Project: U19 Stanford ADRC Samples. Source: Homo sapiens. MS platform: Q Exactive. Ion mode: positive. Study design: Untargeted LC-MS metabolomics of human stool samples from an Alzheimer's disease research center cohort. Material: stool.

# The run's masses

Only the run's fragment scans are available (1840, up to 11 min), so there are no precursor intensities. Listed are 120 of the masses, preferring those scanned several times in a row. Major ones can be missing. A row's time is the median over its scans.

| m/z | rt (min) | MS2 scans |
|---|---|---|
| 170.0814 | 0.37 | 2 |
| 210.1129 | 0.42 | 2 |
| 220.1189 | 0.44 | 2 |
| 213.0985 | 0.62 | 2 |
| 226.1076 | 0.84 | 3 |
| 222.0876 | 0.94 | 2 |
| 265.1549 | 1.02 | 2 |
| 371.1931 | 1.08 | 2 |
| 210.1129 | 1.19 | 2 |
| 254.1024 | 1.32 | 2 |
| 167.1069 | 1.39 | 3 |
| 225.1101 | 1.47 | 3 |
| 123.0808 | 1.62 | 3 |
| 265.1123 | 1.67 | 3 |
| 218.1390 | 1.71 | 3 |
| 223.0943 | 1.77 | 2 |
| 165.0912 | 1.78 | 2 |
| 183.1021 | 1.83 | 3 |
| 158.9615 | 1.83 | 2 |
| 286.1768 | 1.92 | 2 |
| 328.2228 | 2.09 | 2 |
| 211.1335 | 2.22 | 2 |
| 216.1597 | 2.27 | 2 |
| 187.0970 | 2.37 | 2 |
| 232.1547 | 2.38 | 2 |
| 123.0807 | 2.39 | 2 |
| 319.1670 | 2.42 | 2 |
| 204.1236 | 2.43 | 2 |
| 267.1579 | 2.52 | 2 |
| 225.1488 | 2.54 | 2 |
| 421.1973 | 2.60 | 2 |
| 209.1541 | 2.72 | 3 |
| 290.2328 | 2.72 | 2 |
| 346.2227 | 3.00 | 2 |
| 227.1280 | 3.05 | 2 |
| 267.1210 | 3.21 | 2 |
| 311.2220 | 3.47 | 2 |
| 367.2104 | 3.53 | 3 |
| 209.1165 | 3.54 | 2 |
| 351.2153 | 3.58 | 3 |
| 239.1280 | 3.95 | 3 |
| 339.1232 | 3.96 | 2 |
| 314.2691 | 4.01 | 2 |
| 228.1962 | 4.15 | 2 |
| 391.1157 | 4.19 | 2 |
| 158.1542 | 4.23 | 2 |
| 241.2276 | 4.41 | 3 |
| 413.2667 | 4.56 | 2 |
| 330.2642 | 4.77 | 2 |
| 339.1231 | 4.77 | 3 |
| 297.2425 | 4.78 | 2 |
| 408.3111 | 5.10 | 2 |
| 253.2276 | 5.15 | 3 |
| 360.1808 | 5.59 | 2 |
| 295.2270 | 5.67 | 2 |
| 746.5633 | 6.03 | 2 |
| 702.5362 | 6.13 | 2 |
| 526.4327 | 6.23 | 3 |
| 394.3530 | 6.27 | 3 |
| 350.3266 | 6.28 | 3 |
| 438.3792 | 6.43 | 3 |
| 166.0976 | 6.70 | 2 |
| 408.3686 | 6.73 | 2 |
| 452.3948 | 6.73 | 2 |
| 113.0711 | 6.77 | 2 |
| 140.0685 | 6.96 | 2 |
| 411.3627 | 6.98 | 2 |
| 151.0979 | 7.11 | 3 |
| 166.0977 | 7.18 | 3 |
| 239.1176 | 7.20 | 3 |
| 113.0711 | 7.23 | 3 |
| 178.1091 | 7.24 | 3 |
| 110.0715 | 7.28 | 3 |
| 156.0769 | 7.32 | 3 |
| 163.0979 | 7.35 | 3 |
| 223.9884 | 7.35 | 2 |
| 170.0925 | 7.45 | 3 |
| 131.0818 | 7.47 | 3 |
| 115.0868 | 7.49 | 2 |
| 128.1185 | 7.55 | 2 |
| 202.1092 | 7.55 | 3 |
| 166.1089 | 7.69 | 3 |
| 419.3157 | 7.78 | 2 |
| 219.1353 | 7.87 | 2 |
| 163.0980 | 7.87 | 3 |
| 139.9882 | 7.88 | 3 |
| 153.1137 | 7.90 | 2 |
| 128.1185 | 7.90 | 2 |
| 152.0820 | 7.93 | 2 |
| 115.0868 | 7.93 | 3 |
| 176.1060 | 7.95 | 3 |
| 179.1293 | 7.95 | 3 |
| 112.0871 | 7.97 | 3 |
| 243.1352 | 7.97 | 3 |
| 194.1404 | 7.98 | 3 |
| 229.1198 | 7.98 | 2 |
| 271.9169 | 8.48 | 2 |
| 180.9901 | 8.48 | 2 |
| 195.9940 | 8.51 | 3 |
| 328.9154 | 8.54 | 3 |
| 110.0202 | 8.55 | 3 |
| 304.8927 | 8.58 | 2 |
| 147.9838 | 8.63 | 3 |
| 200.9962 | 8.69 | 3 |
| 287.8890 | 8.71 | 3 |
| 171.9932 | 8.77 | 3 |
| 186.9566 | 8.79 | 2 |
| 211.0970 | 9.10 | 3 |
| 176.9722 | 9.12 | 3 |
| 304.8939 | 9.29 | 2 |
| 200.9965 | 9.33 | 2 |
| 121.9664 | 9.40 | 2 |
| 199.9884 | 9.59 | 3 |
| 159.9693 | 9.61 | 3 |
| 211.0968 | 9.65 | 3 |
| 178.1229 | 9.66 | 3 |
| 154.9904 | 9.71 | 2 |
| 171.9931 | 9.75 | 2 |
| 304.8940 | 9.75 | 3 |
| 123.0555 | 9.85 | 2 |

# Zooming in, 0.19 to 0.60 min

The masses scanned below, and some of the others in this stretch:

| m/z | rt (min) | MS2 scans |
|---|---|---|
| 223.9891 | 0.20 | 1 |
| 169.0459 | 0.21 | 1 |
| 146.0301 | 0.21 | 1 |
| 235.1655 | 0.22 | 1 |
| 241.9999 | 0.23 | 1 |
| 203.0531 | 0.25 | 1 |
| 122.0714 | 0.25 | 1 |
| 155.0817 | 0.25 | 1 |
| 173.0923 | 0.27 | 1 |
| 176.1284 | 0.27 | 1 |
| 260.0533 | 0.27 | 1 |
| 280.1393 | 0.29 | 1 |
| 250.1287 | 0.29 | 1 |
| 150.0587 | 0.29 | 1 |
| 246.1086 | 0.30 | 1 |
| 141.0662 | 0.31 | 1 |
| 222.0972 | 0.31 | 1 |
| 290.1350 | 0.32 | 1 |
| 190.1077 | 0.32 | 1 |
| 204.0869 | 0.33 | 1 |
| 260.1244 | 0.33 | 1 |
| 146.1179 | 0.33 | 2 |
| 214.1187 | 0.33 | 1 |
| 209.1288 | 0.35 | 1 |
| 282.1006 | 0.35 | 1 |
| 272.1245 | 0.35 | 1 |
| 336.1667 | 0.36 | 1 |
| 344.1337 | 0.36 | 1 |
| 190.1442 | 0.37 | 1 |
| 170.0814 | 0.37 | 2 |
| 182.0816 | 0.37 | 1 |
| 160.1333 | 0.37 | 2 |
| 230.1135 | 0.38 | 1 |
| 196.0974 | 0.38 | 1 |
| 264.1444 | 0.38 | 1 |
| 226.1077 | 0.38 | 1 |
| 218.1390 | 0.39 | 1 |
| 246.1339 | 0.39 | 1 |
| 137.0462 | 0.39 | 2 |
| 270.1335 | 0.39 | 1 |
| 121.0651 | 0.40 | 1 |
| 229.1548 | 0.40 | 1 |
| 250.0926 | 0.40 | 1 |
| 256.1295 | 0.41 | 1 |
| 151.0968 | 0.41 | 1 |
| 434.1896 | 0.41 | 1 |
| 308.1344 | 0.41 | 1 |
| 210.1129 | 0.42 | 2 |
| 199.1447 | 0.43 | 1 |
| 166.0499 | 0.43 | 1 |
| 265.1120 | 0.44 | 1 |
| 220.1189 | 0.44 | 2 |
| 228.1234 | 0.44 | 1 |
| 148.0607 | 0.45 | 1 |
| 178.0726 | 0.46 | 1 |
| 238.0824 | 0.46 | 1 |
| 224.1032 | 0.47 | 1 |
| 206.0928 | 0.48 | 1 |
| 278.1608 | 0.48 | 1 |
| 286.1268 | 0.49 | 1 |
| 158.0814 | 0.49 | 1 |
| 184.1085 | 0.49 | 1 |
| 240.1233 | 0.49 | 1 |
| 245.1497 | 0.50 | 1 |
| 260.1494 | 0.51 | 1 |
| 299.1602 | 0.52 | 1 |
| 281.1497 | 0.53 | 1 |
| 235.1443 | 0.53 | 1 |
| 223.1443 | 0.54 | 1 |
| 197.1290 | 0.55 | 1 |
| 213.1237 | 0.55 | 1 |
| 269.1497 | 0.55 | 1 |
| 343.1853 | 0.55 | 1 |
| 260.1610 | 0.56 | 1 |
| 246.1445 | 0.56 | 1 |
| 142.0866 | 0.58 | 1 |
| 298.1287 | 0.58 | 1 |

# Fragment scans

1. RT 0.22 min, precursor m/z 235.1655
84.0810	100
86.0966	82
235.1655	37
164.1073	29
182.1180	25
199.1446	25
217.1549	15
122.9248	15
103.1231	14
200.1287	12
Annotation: Likely formula C10H22N2O4 ([M+H]+, ion C10H23N2O4+). Confidence 0.97. Class: Organooxygen compounds.
Possible structures for C10H22N2O4 [M+H]+ (probability):
  1-(5-aminopentylamino)-3,4,5-trihydroxypentan-2-one, NCCCCCNCC(=O)C(O)C(O)CO: 0.39
  NCCCCCNCC1OC(O)C(O)C1O (in silico): 0.03
  other: 0.58
Peak formulas, by exact mass:
  84.0810 C5H10N+
  86.0966 C5H12N+
  103.1231 C5H15N2+
  164.1073 C10H14NO+
  182.1180 C10H16NO2+ loss of 2 H2O + NH3
  199.1446 C10H19N2O2+ loss of 2 H2O
  200.1287 C10H18NO3+ loss of H2O + NH3
  217.1549 C10H21N2O3+ loss of H2O
  235.1655 precursor

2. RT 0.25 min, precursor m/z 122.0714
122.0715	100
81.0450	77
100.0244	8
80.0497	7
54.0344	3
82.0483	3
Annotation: Composition C6H8N3+; not identified further. Confidence 1.00.
Peak formulas, by exact mass:
  54.0344 C3H4N+ loss of C3H4N2
  80.0497 C5H6N+ loss of CH2N2
  81.0450 C4H5N2+ loss of C2H3N
  122.0715 precursor

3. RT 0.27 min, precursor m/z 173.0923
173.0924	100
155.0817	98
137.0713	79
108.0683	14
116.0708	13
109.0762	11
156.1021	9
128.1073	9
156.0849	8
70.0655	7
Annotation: Likely formula C7H12N2O3 ([M+H]+, ion C7H13N2O3+). Confidence 0.76.
Possible structures for C7H12N2O3 [M+H]+ (probability):
  4-(1H-imidazol-5-yl)butane-1,2,3-triol, OCC(O)C(O)Cc1cnc[nH]1: 0.38
  other: 0.62
Peak formulas, by exact mass:
  70.0655 C4H8N+
  108.0683 C6H8N2+•
  109.0762 C6H9N2+ loss of CH2O2 + H2O
  116.0708 C5H10NO2+ loss of C2H3NO
  137.0713 C7H9N2O+ loss of 2 H2O
  155.0817 C7H11N2O2+ loss of H2O
  173.0924 precursor

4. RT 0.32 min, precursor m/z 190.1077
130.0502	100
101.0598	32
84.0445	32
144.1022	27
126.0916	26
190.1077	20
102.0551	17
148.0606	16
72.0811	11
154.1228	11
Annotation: Composition C8H16NO4+; not identified further. Confidence 1.00.
Peak formulas, by exact mass:
  72.0811 C4H10N+
  84.0445 C4H6NO+
  101.0598 C5H9O2+ loss of C3H7NO2
  102.0551 C4H8NO2+ loss of C4H8O2
  126.0916 C7H12NO+ loss of CH2O2 + H2O
  130.0502 C5H8NO3+ loss of C3H8O
  144.1022 C7H14NO2+ loss of CH2O2
  148.0606 C5H10NO4+ loss of C3H6
  190.1077 precursor

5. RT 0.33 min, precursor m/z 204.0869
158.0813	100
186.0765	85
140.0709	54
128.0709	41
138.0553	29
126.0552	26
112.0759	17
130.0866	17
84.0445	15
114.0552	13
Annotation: Composition C8H14NO5+; not identified further. Confidence 1.00.
Peak formulas, by exact mass:
  84.0445 C4H6NO+
  112.0759 C6H10NO+ loss of C2H4O4
  114.0552 C5H8NO2+ loss of C3H6O3
  126.0552 C6H8NO2+ loss of C2H6O3
  128.0709 C6H10NO2+ loss of C2H4O3
  130.0866 C6H12NO2+ loss of C2H2O3
  138.0553 C7H8NO2+
  140.0709 C7H10NO2+ loss of CH2O2 + H2O
  158.0813 C7H12NO3+ loss of CH2O2
  186.0765 C8H12NO4+ loss of H2O

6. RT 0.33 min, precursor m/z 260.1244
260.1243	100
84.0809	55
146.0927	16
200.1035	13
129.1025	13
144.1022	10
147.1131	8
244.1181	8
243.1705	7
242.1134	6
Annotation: Composition C10H18N3O5+; not identified further. Confidence 0.99.
Peak formulas, by exact mass:
  84.0809 C5H10N+
  129.1025 C6H13N2O+
  144.1022 C7H14NO2+
  146.0927 C5H12N3O2+
  147.1131 C6H15N2O2+
  200.1035 C8H14N3O3+ loss of C2H4O2
  242.1134 C10H16N3O4+ loss of H2O
  260.1243 precursor

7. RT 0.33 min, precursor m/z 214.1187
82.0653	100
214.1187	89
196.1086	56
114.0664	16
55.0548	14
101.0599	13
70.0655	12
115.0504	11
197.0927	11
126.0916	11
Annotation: Composition C9H16N3O3+; not identified further. Confidence 0.97.
Peak formulas, by exact mass:
  55.0548 C4H7+
  70.0655 C4H8N+
  82.0653 C5H8N+
  101.0599 C5H9O2+
  114.0664 C4H8N3O+
  115.0504 C4H7N2O2+ loss of C5H9NO
  126.0916 C7H12NO+ loss of C2H4N2O2
  196.1086 C9H14N3O2+ loss of H2O
  197.0927 C9H13N2O3+ loss of NH3
  214.1187 precursor

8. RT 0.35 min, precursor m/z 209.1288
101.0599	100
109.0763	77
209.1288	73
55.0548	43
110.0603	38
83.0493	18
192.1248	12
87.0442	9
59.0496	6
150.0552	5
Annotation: Tentative composition C11H17N2O2+. Confidence 0.84.
Peak formulas, by exact mass:
  55.0548 C4H7+
  59.0496 C3H7O+
  83.0493 C5H7O+
  87.0442 C4H7O2+
  101.0599 C5H9O2+
  109.0763 C6H9N2+
  110.0603 C6H8NO+ loss of C5H9NO
  150.0552 C8H8NO2+ loss of C3H9N
  209.1288 precursor

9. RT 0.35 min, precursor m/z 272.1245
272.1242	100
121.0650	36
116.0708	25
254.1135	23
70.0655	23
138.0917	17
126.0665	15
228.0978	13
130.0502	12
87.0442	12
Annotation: Composition C11H18N3O5+; not identified further. Confidence 1.00.
Peak formulas, by exact mass:
  70.0655 C4H8N+
  87.0442 C4H7O2+
  116.0708 C5H10NO2+
  121.0650 C8H9O+
  126.0665 C5H8N3O+
  130.0502 C5H8NO3+
  138.0917 C8H12NO+
  228.0978 C9H14N3O4+ loss of C2H4O
  254.1135 C11H16N3O4+ loss of H2O
  272.1242 precursor

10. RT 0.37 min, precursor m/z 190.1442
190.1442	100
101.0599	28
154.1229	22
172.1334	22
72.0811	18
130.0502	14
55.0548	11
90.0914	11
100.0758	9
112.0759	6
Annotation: Likely formula C9H19NO3 ([M+H]+, ion C9H20NO3+). Confidence 0.99.
Possible structures for C9H19NO3 [M+H]+ (probability):
  CC(O)C(C)NCCCCC(=O)O (in silico): 0.08
  5-(4-hydroxybutylamino)pentanoic acid, O=C(O)CCCCNCCCCO: 0.07
  other: 0.85
Peak formulas, by exact mass:
  55.0548 C4H7+
  72.0811 C4H10N+
  90.0914 C4H12NO+
  100.0758 C5H10NO+ loss of C4H10O2
  101.0599 C5H9O2+ loss of C4H11NO
  112.0759 C6H10NO+
  154.1229 C9H16NO+ loss of 2 H2O
  172.1334 C9H18NO2+ loss of H2O
  190.1442 precursor

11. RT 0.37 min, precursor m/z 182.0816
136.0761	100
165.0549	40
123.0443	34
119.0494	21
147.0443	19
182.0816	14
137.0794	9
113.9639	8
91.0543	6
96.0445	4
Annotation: Tyrosine, C9H11NO3, [M+H]+, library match (level 2). SMILES NC(Cc1ccc(O)cc1)C(=O)O A positional isomer or stereoisomer could give the same spectrum. Class: Organic acids and derivatives / Carboxylic acids and derivatives.
Peak formulas, by exact mass:
  91.0543 C7H7+ loss of C2H5NO3
  119.0494 C8H7O+ loss of CH5NO2
  123.0443 C7H7O2+ loss of C2H5NO
  136.0761 C8H10NO+ loss of CH2O2
  147.0443 C9H7O2+ loss of H2O + NH3
  165.0549 C9H9O3+ loss of NH3
  182.0816 precursor

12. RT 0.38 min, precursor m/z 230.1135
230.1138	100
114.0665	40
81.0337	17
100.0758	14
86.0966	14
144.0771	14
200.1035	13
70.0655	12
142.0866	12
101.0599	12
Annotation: Composition C9H16N3O4+; not identified further. Confidence 0.93.
Peak formulas, by exact mass:
  70.0655 C4H8N+
  81.0337 C5H5O+
  86.0966 C5H12N+
  100.0758 C5H10NO+
  101.0599 C5H9O2+
  114.0665 C4H8N3O+
  142.0866 C7H12NO2+ loss of C2H4N2O2
  144.0771 C5H10N3O2+ loss of C4H6O2
  200.1035 C8H14N3O3+ loss of CH2O
  230.1138 precursor

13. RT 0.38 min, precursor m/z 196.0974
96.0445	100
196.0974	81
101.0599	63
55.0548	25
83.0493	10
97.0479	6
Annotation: Composition C10H14NO3+; not identified further. Confidence 0.99.
Possible structures for C10H13NO3 [M+H]+ (probability):
  5-(4-oxo-1-pyridinyl)pentanoic acid, O=C(O)CCCCn1ccc(=O)cc1: 0.14
  O=C([O-])CCCC[n+]1cccc(O)c1 (in silico): 0.03
  other: 0.83
Peak formulas, by exact mass:
  55.0548 C4H7+
  83.0493 C5H7O+
  96.0445 C5H6NO+
  101.0599 C5H9O2+ loss of C5H5NO
  196.0974 precursor

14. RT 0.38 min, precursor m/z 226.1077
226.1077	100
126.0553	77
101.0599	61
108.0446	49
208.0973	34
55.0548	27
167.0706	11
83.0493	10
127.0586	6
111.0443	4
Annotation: Likely formula C11H15NO4 ([M+H]+, ion C11H16NO4+). Confidence 0.85.
Peak formulas, by exact mass:
  55.0548 C4H7+
  83.0493 C5H7O+
  101.0599 C5H9O2+
  108.0446 C6H6NO+
  111.0443 C6H7O2+
  126.0553 C6H8NO2+
  167.0706 C9H11O3+ loss of C2H5NO
  208.0973 C11H14NO3+ loss of H2O
  226.1077 precursor

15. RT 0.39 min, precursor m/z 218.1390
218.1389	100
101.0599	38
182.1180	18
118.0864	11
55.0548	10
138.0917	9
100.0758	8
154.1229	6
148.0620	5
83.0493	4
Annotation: Composition C10H20NO4+; not identified further. Confidence 1.00.
Peak formulas, by exact mass:
  55.0548 C4H7+
  83.0493 C5H7O+
  100.0758 C5H10NO+
  101.0599 C5H9O2+
  118.0864 C5H12NO2+
  138.0917 C8H12NO+
  154.1229 C9H16NO+ loss of CH2O2 + H2O
  182.1180 C10H16NO2+ loss of 2 H2O
  218.1389 precursor

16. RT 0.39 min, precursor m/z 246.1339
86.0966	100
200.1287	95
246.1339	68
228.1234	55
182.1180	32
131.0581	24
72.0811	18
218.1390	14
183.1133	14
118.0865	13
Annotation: Composition C11H20NO5+; not identified further. Confidence 1.00. Class: Carboxylic acids and derivatives.
Peak formulas, by exact mass:
  72.0811 C4H10N+
  86.0966 C5H12N+
  118.0865 C5H12NO2+
  182.1180 C10H16NO2+ loss of CH2O2 + H2O
  200.1287 C10H18NO3+ loss of CH2O2
  218.1390 C10H20NO4+ loss of CO
  228.1234 C11H18NO4+ loss of H2O
  246.1339 precursor

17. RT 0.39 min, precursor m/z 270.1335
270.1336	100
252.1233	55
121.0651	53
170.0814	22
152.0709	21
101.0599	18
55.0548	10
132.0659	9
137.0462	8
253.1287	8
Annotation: Composition C13H20NO5+; not identified further. Confidence 0.98.
Peak formulas, by exact mass:
  55.0548 C4H7+
  101.0599 C5H9O2+
  121.0651 C8H9O+
  132.0659 C5H10NO3+
  152.0709 C8H10NO2+
  170.0814 C8H12NO3+
  252.1233 C13H18NO4+ loss of H2O
  270.1336 precursor

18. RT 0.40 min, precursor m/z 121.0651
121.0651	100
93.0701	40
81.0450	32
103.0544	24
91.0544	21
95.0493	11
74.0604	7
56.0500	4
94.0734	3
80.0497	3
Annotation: Composition C8H9O+; not identified further. Confidence 1.00.
Peak formulas, by exact mass:
  91.0544 C7H7+ loss of CH2O
  93.0701 C7H9+ loss of CO
  95.0493 C6H7O+ loss of C2H2
  103.0544 C8H7+ loss of H2O
  121.0651 precursor

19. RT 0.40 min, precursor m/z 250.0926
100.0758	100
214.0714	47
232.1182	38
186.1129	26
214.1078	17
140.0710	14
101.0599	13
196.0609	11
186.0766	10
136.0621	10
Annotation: Likely formula C9H15NO7 ([M+H]+, ion C9H16NO7+). Confidence 0.90.
Peak formulas, by exact mass:
  100.0758 C5H10NO+
  101.0599 C5H9O2+
  140.0710 C7H10NO2+
  186.0766 C8H12NO4+ loss of CH2O2 + H2O
  196.0609 C9H10NO4+ loss of 3 H2O
  214.0714 C9H12NO5+ loss of 2 H2O

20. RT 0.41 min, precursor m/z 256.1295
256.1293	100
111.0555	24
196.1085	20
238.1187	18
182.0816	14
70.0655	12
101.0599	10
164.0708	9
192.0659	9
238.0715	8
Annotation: Composition C11H18N3O4+; not identified further. Confidence 0.99.
Peak formulas, by exact mass:
  70.0655 C4H8N+
  101.0599 C5H9O2+
  111.0555 C5H7N2O+
  164.0708 C9H10NO2+ loss of C2H8N2O2
  182.0816 C9H12NO3+ loss of C2H6N2O
  192.0659 C10H10NO3+
  196.1085 C9H14N3O2+ loss of C2H4O2
  238.1187 C11H16N3O3+ loss of H2O
  256.1293 precursor

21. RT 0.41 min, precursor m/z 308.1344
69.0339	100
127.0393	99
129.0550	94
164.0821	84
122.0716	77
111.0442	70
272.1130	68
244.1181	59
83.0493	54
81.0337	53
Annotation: Composition C12H22NO8+; not identified further. Confidence 1.00.
Peak formulas, by exact mass:
  69.0339 C4H5O+
  81.0337 C5H5O+
  83.0493 C5H7O+
  111.0442 C6H7O2+
  127.0393 C6H7O3+
  129.0550 C6H9O3+
  244.1181 C11H18NO5+ loss of CH2O2 + H2O
  272.1130 C12H18NO6+ loss of 2 H2O

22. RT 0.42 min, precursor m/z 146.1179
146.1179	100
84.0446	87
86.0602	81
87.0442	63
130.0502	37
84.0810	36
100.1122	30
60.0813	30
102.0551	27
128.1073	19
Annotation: Composition C7H16NO2+; not identified further. Confidence 0.99.
Peak formulas, by exact mass:
  60.0813 C3H10N+ loss of C4H6O2
  84.0446 C4H6NO+
  84.0810 C5H10N+ loss of C2H6O2
  86.0602 C4H8NO+ loss of C3H8O
  87.0442 C4H7O2+ loss of C3H9N
  100.1122 C6H14N+ loss of CH2O2
  102.0551 C4H8NO2+ loss of C3H8
  128.1073 C7H14NO+ loss of H2O
  146.1179 precursor

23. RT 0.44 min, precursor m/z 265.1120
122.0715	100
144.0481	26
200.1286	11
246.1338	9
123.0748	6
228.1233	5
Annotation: Composition C12H17N4OS+; not identified further. Confidence 1.00. Class: Diazines.
Peak formulas, by exact mass:
  122.0715 C6H8N3+
  144.0481 C6H10NOS+

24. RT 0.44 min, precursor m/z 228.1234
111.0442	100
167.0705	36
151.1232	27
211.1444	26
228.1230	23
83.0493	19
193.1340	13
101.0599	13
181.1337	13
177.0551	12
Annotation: Likely formula C11H17NO4 ([M+H]+, ion C11H18NO4+). Confidence 0.96.
Peak formulas, by exact mass:
  83.0493 C5H7O+
  101.0599 C5H9O2+
  111.0442 C6H7O2+
  167.0705 C9H11O3+ loss of C2H7NO
  228.1230 precursor

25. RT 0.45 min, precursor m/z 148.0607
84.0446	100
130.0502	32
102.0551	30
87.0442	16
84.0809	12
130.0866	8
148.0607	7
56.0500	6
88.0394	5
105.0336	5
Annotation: Best structure, with high confidence: glutamic acid, NC(CCC(=O)O)C(=O)O (C5H9NO4, [M+H]+). Confidence 0.90. Class: Carboxylic acids and derivatives.
Possible structures for C5H9NO4 [M+H]+ (probability):
  glutamic acid, NC(CCC(=O)O)C(=O)O: 0.90
  other: 0.10
Peak formulas, by exact mass:
  56.0500 C3H6N+ loss of C2H4O4
  84.0446 C4H6NO+ loss of CH2O2 + H2O
  87.0442 C4H7O2+ loss of CH3NO2
  88.0394 C3H6NO2+ loss of C2H4O2
  102.0551 C4H8NO2+ loss of CH2O2
  130.0502 C5H8NO3+ loss of H2O
  148.0607 precursor

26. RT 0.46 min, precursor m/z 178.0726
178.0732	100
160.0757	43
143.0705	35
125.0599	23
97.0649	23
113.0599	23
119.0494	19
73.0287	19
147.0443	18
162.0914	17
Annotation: Composition C7H8N5O+; not identified further. Another ion of the same compound would help confirm this.

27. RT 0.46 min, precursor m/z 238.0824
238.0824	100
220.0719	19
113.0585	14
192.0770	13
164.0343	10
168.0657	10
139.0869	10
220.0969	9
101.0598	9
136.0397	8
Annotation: Likely formula C10H11N3O4 ([M+H]+, ion C10H12N3O4+). Confidence 0.83.
Peak formulas, by exact mass:
  101.0598 C5H9O2+
  136.0397 C7H6NO2+
  139.0869 C7H11N2O+ loss of C3HNO3
  164.0343 C8H6NO3+ loss of C2H6N2O
  168.0657 C8H10NO3+ loss of C2H2N2O
  192.0770 C9H10N3O2+ loss of CH2O2
  220.0719 C10H10N3O3+ loss of H2O
  238.0824 precursor

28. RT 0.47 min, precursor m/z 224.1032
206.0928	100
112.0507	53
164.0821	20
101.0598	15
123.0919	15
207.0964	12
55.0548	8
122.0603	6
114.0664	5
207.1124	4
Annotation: Composition C10H14N3O3+; not identified further. Confidence 0.99.
Peak formulas, by exact mass:
  55.0548 C4H7+
  101.0598 C5H9O2+
  112.0507 C4H6N3O+
  114.0664 C4H8N3O+
  122.0603 C7H8NO+
  123.0919 C7H11N2+
  164.0821 C8H10N3O+ loss of C2H4O2
  206.0928 C10H12N3O2+ loss of H2O

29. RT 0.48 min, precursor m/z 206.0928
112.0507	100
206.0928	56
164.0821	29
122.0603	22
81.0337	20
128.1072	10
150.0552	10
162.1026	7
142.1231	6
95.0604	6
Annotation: Tentative composition C10H12N3O2+. Confidence 0.81.
Peak formulas, by exact mass:
  81.0337 C5H5O+
  95.0604 C5H7N2+
  112.0507 C4H6N3O+ loss of C6H6O
  122.0603 C7H8NO+ loss of C3H4N2O
  150.0552 C8H8NO2+ loss of C2H4N2
  162.1026 C9H12N3+ loss of CO2
  164.0821 C8H10N3O+ loss of C2H2O
  206.0928 precursor

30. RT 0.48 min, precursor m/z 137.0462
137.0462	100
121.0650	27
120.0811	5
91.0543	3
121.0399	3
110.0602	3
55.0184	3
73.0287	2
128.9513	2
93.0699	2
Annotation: Tentative composition C5H5N4O+.

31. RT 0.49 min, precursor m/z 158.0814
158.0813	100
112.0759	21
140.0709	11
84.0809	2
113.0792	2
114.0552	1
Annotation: Likely formula C7H11NO3 ([M+H]+, ion C7H12NO3+). Confidence 0.98.
Possible structures for C7H11NO3 [M+H]+ (probability):
  N-acetylproline, CC(=O)N1CCCC1C(=O)O: 0.17
  1-(2-oxoethyl)pyrrolidine-2-carboxylic acid, O=CCN1CCCC1C(=O)O: 0.07
  other: 0.76
Peak formulas, by exact mass:
  84.0809 C5H10N+ loss of C2H2O3
  112.0759 C6H10NO+ loss of CH2O2
  114.0552 C5H8NO2+ loss of C2H4O
  140.0709 C7H10NO2+ loss of H2O
  158.0813 precursor

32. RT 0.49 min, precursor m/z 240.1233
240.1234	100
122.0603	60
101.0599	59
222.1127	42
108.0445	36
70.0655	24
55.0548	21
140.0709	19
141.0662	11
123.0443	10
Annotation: Composition C12H18NO4+; not identified further. Confidence 0.99.
Peak formulas, by exact mass:
  55.0548 C4H7+
  70.0655 C4H8N+
  101.0599 C5H9O2+
  108.0445 C6H6NO+
  122.0603 C7H8NO+
  123.0443 C7H7O2+
  140.0709 C7H10NO2+
  222.1127 C12H16NO3+ loss of H2O
  240.1234 precursor

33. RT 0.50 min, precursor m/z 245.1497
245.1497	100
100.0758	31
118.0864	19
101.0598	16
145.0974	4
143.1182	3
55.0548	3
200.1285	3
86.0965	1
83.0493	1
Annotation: Appears at about the same time as scan 24, and the two masses fit one molecule, C11H17NO4, as [M+H]+ there and [M+NH4]+ here. So this ion is probably C11H21N2O4+.
Peak formulas, by exact mass:
  55.0548 C4H7+
  83.0493 C5H7O+
  86.0965 C5H12N+
  100.0758 C5H10NO+
  101.0598 C5H9O2+
  118.0864 C5H12NO2+
  143.1182 C7H15N2O+
  145.0974 C6H13N2O2+
  200.1285 C10H18NO3+ loss of CH3NO
  245.1497 precursor

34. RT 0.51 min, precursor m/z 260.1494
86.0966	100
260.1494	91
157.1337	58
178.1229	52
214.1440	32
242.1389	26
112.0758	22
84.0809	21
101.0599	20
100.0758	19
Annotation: Likely formula C12H21NO5 ([M+H]+, ion C12H22NO5+). Confidence 0.94.
Peak formulas, by exact mass:
  84.0809 C5H10N+
  86.0966 C5H12N+
  100.0758 C5H10NO+
  101.0599 C5H9O2+
  112.0758 C6H10NO+
  178.1229 C11H16NO+
  214.1440 C11H20NO3+ loss of CH2O2
  242.1389 C12H20NO4+ loss of H2O
  260.1494 precursor

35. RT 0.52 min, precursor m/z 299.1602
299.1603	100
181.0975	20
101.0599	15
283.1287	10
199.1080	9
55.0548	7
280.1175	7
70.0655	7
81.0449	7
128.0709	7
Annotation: Composition C14H23N2O5+; not identified further. Another ion of the same compound would help confirm this. Confidence 0.91.
Peak formulas, by exact mass:
  55.0548 C4H7+
  70.0655 C4H8N+
  81.0449 C4H5N2+
  101.0599 C5H9O2+
  128.0709 C6H10NO2+
  181.0975 C9H13N2O2+
  199.1080 C9H15N2O3+
  283.1287 C13H19N2O5+ loss of CH4
  299.1603 precursor

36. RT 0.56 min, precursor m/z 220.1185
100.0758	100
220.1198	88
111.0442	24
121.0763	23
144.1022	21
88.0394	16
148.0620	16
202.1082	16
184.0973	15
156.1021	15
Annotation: Composition C9H18NO5+; not identified further. Confidence 0.98.
Peak formulas, by exact mass:
  88.0394 C3H6NO2+
  100.0758 C5H10NO+
  111.0442 C6H7O2+
  144.1022 C7H14NO2+ loss of C2H4O3
  156.1021 C8H14NO2+ loss of CH2O2 + H2O
  184.0973 C9H14NO3+ loss of 2 H2O
  202.1082 C9H16NO4+ loss of H2O
  220.1198 precursor

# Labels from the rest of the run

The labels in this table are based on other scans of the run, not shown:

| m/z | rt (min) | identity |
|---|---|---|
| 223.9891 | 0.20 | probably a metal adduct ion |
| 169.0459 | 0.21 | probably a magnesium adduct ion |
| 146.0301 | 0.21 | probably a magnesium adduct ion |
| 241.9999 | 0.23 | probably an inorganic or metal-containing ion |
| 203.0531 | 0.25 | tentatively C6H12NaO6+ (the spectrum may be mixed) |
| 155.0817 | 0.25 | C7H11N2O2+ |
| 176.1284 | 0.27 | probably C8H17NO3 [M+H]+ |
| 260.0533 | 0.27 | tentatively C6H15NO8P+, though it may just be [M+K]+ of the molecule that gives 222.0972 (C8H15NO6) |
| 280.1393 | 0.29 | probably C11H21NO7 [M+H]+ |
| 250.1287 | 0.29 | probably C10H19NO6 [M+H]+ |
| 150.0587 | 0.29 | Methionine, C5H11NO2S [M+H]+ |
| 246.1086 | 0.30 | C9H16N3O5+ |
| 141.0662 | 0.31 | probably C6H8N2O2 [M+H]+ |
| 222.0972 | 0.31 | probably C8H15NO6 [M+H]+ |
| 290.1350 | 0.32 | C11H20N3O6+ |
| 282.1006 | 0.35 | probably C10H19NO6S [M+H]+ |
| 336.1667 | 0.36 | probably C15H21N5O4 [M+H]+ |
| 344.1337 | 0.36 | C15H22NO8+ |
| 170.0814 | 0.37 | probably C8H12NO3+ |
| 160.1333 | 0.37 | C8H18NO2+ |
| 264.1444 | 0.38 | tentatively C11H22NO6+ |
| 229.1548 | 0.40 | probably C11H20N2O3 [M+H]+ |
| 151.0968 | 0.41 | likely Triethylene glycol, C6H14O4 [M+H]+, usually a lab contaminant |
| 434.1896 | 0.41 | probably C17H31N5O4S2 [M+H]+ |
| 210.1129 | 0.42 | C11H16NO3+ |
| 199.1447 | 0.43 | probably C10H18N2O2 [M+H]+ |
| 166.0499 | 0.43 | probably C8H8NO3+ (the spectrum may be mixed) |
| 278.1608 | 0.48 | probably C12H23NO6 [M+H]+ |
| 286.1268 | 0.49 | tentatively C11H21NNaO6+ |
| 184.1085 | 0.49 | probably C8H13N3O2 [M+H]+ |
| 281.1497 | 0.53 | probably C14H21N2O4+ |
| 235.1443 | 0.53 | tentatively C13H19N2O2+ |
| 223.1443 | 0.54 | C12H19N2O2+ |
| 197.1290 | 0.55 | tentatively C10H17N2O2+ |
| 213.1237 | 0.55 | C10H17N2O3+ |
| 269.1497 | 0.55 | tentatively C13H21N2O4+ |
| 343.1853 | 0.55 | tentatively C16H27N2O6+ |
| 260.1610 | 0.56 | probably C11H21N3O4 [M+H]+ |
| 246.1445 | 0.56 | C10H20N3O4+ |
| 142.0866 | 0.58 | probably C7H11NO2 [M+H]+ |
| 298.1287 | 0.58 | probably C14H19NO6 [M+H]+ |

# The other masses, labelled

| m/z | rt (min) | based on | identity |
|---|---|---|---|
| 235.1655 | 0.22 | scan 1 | probably C10H22N2O4 [M+H]+ |
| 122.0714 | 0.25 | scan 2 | C6H8N3+ |
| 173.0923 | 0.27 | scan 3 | probably C7H12N2O3 [M+H]+ |
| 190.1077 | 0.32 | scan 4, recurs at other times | C8H16NO4+ (perhaps background, or a peak's tail) |
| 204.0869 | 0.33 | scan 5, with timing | probably [M+H-H2O]+ of the molecule that gives 222.0972 (C8H15NO6) |
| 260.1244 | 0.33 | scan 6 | C10H18N3O5+ |
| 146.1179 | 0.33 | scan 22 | C7H16NO2+ |
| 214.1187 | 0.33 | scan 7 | C9H16N3O3+ |
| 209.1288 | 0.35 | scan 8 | tentatively C11H17N2O2+ |
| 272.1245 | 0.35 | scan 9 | C11H18N3O5+ |
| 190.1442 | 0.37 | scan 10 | probably C9H19NO3 [M+H]+ |
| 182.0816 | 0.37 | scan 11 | putatively Tyrosine, C9H11NO3 [M+H]+ |
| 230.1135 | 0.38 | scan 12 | C9H16N3O4+ |
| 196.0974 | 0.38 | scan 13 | C10H14NO3+ |
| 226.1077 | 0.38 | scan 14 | probably C11H15NO4 [M+H]+ |
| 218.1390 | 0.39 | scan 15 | C10H20NO4+ |
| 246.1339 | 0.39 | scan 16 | C11H20NO5+ |
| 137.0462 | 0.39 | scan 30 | tentatively C5H5N4O+ |
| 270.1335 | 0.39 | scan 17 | C13H20NO5+ |
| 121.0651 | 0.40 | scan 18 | C8H9O+ |
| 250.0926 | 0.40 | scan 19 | probably C9H15NO7 [M+H]+ |
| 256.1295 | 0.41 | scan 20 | C11H18N3O4+ |
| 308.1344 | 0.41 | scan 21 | C12H22NO8+ |
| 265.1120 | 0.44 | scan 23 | C12H17N4OS+ |
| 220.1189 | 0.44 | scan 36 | C9H18NO5+ |
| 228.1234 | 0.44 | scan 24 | probably C11H17NO4 [M+H]+ |
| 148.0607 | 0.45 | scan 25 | glutamic acid, C5H9NO4 [M+H]+ |
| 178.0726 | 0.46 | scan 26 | probably C7H8N5O+ |
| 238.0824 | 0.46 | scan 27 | probably C10H11N3O4 [M+H]+ |
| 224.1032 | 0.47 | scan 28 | C10H14N3O3+ |
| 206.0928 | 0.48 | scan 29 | tentatively C10H12N3O2+ |
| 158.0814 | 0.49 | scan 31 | probably C7H11NO3 [M+H]+ |
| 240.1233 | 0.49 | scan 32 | C12H18NO4+ |
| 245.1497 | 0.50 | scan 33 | C11H21N2O4+ |
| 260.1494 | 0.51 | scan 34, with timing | probably [M+H-H2O]+ of the molecule that gives 278.1608 (C12H23NO6) |
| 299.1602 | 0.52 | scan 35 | probably C14H23N2O5+ |

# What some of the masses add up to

- At 0.31 min, 2 masses probably come from one molecule, C8H15NO6: 222.0972 [M+H]+ and 204.0869 [M+H-H2O]+.
- At 0.48 min, 2 masses probably come from one molecule, C12H23NO6: 278.1608 [M+H]+ and 260.1494 [M+H-H2O]+.